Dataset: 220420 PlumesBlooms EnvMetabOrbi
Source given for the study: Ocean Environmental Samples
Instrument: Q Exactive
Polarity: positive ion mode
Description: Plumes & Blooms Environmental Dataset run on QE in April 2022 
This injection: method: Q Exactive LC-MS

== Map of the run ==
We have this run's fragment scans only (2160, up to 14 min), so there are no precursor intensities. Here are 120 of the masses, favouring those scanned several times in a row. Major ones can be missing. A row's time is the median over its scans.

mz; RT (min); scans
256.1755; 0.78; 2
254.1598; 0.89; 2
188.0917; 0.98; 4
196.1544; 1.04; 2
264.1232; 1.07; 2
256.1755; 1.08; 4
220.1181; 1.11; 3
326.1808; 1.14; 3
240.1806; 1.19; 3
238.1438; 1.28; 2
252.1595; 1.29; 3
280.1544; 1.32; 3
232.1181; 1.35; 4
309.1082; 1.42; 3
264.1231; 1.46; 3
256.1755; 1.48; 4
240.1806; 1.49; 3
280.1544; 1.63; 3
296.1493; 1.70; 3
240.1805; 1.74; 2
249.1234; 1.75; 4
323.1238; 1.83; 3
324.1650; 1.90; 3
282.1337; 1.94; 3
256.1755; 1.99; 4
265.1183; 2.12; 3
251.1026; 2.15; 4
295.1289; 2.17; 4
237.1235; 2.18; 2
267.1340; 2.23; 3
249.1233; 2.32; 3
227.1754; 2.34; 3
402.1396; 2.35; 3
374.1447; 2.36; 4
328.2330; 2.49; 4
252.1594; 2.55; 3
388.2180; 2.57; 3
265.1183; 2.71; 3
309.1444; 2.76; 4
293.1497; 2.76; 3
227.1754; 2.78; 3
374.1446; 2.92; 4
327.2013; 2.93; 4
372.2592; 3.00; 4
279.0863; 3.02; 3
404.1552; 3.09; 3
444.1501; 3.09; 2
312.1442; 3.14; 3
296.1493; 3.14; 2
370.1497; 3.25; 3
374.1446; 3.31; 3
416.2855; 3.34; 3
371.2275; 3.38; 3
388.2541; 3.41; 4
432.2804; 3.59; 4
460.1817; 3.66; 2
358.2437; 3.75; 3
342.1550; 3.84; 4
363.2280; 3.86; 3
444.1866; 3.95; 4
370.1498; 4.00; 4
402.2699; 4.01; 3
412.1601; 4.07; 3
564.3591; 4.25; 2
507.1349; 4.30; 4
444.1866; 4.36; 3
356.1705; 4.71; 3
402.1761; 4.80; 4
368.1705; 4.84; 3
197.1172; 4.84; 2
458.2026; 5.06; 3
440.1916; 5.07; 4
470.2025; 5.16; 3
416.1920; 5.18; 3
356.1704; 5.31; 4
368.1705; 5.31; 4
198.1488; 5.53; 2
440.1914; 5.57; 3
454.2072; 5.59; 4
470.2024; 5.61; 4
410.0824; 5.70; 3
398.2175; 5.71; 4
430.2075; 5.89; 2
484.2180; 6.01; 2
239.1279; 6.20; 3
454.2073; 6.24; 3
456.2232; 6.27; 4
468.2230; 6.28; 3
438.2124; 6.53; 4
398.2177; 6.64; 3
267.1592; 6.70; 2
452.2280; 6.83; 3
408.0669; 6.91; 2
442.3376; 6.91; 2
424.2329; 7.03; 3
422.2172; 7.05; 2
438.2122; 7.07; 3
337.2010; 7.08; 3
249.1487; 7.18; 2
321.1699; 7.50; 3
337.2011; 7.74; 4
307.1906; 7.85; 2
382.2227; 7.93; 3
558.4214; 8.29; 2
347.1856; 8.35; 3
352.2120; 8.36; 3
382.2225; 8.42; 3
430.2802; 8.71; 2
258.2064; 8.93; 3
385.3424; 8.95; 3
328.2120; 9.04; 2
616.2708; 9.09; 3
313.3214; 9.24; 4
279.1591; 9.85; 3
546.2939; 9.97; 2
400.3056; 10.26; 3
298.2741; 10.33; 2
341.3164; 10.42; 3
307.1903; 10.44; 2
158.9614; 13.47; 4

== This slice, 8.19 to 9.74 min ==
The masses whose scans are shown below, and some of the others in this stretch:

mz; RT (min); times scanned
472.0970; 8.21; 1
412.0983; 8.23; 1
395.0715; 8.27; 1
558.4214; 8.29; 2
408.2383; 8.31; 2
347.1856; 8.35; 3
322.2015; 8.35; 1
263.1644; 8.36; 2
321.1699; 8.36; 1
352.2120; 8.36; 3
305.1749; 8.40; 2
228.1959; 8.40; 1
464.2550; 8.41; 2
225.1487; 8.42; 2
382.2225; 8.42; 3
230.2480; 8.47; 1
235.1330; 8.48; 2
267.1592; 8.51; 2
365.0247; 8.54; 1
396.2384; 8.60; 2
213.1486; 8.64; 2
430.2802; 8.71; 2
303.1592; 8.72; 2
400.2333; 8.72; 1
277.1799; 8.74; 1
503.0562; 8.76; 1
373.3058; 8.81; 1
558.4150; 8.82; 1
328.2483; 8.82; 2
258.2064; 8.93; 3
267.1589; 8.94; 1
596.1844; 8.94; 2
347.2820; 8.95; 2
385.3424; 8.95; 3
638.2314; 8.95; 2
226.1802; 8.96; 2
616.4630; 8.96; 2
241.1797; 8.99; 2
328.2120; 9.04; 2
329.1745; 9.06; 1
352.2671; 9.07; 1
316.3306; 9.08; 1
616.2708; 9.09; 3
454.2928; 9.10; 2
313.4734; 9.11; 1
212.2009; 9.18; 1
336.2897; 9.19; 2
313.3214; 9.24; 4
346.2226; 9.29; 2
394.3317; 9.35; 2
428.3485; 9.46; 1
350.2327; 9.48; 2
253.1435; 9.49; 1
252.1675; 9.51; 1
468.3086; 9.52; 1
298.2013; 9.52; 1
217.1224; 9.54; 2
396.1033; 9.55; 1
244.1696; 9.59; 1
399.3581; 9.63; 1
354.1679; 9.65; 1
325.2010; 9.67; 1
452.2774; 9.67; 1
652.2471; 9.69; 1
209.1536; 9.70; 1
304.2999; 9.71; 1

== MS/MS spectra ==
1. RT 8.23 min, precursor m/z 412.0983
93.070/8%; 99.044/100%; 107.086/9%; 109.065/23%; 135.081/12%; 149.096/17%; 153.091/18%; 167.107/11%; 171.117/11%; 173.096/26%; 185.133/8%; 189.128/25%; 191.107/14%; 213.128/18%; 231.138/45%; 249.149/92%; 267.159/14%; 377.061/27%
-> Tentative formulas, best first: C19H23ClNO5S+ 0.20. Neutral losses: H2O + NH3 to 377.061. Small ions: 153.091 C9H13O2+, 149.096 C10H13O+, 135.081 C9H11O+, 109.065 C7H9O+, 99.044 C5H7O2+.

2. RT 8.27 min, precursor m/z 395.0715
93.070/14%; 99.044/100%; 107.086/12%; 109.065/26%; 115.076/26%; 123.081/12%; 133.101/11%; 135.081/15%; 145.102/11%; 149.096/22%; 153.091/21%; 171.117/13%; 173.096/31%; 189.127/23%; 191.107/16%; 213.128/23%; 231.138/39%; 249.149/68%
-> Small ions: 153.091 C9H13O2+, 149.096 C10H13O+, 115.076 C6H11O2+, 109.065 C7H9O+, 99.044 C5H7O2+.

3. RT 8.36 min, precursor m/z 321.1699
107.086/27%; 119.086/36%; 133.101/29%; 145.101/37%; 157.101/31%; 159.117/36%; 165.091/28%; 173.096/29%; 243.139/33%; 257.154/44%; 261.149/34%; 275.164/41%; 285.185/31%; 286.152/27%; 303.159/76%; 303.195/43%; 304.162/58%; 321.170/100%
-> Ion C18H25O5+, likely [M+H]+ of C18H24O5; structure open.

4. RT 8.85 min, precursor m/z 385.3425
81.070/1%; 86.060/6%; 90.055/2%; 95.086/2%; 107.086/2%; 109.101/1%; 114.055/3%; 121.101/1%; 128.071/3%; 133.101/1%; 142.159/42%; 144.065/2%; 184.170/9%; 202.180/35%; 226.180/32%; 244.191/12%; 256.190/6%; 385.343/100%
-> Ion C22H45N2O3+, likely [M+H]+ of C22H44N2O3; structure open.

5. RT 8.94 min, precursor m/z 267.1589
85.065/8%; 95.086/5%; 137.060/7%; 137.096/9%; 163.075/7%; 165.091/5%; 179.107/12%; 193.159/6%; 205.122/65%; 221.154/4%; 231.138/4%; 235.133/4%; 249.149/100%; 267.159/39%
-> Composition C15H23O4+; not identified further.

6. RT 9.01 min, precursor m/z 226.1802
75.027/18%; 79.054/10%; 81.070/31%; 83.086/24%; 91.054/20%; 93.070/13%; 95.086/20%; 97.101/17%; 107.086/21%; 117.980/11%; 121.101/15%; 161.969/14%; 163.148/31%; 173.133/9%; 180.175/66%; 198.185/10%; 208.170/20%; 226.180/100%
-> Composition C13H24NO2+; not identified further.

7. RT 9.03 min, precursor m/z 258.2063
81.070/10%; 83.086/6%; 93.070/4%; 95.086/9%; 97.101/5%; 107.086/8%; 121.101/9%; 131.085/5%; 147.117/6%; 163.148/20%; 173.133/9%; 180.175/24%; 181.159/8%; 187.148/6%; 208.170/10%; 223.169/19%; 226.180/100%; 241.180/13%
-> Composition C14H28NO3+; not identified further.

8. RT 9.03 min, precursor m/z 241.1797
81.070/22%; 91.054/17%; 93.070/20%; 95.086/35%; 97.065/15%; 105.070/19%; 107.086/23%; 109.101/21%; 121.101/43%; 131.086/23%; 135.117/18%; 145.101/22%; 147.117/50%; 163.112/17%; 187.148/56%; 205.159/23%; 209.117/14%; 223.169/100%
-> Ion C14H25O3+, likely [M+H]+ of C14H24O3; structure open.

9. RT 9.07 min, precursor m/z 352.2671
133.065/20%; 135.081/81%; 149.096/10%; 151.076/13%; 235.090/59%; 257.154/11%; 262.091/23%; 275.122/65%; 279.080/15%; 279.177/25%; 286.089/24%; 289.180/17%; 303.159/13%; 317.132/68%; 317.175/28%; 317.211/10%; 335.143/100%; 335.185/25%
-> Small ions: 149.096 C10H13O+, 135.081 C9H11O+.

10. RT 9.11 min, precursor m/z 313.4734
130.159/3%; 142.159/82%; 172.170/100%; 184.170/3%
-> Not annotated.

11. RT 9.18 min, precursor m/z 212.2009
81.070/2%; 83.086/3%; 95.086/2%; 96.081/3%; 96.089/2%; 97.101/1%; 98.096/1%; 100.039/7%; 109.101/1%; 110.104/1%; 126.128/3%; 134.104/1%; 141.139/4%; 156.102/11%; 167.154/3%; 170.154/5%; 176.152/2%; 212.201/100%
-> Best ion formula, uncertain: C13H26NO+.

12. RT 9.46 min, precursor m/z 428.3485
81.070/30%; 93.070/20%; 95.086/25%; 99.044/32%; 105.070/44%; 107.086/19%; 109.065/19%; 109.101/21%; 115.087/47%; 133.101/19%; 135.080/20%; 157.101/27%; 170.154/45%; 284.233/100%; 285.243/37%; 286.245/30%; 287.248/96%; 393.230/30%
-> Ion C23H46N3O4+, likely [M+H]+ of C23H45N3O4; structure open. A better scan would help confirm this.

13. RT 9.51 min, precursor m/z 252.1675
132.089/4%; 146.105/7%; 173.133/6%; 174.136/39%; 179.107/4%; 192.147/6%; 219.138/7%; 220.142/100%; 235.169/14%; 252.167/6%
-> Best ion formula, uncertain: C15H23O3+. The selected precursor is its M+1 isotope peak.

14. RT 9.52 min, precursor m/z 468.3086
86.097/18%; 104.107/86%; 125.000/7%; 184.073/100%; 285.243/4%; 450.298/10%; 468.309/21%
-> lysophosphatidylcholine; LPC 14:0; C22H46NO7P; [M+H]+.

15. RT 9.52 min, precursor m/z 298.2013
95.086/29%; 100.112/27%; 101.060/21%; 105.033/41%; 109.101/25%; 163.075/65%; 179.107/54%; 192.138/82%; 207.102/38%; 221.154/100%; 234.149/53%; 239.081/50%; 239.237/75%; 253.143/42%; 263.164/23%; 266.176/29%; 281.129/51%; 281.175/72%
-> Composition C16H28NO4+; not identified further.

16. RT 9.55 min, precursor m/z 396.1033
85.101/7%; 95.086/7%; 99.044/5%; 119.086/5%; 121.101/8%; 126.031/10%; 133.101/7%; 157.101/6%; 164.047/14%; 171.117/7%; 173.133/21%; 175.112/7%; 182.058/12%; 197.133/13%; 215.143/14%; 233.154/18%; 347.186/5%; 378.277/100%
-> Small ions: 173.133 C13H17+, 171.117 C13H15+, 133.101 C10H13+, 121.101 C9H13+, 95.086 C7H11+.

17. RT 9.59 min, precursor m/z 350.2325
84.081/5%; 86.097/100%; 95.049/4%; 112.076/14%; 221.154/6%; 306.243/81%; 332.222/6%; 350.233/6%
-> Composition C20H32NO4+; not identified further.

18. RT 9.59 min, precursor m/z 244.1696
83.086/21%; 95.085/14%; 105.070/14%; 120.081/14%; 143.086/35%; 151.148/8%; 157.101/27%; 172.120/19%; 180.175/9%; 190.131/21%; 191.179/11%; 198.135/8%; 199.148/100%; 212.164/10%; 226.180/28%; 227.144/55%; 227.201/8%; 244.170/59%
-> Ion C16H22NO+, likely [M+H]+ of C16H21NO; structure open.

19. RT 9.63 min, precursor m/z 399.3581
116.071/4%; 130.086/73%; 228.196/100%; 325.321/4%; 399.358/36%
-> Ion C23H47N2O3+, likely [M+H]+ of C23H46N2O3; structure open. Likely class: Carboxylic acids and derivatives.

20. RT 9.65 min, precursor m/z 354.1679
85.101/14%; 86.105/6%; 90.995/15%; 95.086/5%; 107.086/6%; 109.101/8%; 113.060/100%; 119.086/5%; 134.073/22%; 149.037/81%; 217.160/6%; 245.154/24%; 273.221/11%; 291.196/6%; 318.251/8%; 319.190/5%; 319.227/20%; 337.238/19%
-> Tentative formulas, best first: C14H29NO7P+ 0.37. Small ions: 113.060 C6H9O2+, 109.101 C8H13+, 107.086 C8H11+, 95.086 C7H11+, 85.101 C6H13+.

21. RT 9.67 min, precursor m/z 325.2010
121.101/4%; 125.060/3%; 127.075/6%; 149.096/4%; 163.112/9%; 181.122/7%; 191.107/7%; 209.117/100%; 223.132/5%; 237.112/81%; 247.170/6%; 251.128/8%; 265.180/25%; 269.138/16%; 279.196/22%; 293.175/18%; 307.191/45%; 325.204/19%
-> Composition C18H29O5+; not identified further.

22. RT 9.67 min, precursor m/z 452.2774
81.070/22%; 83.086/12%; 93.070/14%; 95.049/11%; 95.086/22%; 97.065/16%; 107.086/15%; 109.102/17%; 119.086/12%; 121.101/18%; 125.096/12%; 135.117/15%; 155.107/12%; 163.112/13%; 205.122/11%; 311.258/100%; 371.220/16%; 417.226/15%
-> [M+H]+ of LPE 16:1, C21H42NO7P (rule-based lipid annotation).

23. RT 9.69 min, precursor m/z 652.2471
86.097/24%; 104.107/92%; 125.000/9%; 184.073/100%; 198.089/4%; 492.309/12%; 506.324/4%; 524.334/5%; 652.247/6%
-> Small ions: 104.107 C5H14NO+, 86.097 C5H12N+. Possible markers: 104.107 (choline).

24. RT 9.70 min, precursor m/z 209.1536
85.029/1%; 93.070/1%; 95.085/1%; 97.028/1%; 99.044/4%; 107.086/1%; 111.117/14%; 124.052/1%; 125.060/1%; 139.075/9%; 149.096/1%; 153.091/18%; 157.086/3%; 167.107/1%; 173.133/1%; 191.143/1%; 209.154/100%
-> Composition C13H21O2+; not identified further.

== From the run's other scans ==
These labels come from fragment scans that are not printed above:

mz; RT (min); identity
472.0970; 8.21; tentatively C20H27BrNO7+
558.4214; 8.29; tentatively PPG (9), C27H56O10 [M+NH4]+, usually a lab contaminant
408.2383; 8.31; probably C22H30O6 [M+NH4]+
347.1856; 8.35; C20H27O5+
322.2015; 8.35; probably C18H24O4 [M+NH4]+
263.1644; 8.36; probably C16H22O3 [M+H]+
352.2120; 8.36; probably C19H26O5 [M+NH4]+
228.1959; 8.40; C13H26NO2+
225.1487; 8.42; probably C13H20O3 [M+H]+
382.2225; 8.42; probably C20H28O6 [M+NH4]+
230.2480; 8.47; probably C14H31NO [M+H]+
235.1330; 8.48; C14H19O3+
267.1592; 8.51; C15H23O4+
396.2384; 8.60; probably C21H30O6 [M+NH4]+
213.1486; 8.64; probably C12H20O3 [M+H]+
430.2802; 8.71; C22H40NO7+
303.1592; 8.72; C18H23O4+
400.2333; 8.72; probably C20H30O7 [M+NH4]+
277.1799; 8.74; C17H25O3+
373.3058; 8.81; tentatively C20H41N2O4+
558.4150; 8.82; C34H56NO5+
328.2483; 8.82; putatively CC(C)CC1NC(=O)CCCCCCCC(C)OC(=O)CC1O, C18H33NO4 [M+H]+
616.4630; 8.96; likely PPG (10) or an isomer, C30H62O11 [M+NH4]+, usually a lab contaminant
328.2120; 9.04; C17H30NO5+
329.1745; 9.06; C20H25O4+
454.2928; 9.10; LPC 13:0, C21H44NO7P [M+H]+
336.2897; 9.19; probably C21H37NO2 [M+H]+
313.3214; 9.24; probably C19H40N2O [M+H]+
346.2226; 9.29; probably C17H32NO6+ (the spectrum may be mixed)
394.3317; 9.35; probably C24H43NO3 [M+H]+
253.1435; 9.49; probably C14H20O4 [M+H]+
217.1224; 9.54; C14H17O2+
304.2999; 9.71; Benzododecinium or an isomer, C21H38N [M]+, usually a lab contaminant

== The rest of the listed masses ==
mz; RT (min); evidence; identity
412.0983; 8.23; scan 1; unknown
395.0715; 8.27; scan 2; unknown
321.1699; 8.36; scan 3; probably C18H24O5 [M+H]+
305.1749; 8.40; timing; probably [M+H]+ of the molecule that gives 322.2015 (C18H24O4)
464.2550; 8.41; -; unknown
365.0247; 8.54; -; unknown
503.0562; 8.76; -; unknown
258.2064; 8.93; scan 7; C14H28NO3+
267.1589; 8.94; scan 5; C15H23O4+
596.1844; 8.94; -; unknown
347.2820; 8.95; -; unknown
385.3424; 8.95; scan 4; probably C22H44N2O3 [M+H]+
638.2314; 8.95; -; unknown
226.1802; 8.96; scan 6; C13H24NO2+
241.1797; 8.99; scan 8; probably C14H24O3 [M+H]+
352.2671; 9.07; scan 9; unknown
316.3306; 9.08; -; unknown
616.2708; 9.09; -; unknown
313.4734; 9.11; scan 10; unknown
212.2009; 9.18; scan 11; tentatively C13H26NO+
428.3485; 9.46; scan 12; probably C23H45N3O4 [M+H]+
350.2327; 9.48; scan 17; C20H32NO4+
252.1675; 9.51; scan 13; perhaps an isotope peak of C15H23O3+
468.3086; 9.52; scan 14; LPC 14:0, C22H46NO7P [M+H]+
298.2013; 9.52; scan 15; C16H28NO4+
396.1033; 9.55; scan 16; unknown
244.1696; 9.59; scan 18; probably C16H21NO [M+H]+
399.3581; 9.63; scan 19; probably C23H46N2O3 [M+H]+
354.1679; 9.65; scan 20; unknown
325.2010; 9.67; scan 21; C18H29O5+
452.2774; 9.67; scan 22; LPE 16:1, C21H42NO7P [M+H]+
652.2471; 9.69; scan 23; unknown
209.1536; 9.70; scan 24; C13H21O2+

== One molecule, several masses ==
- At 8.35 min, 2 masses probably come from one molecule, C18H24O4: 322.2015 [M+NH4]+ and 305.1749 [M+H]+.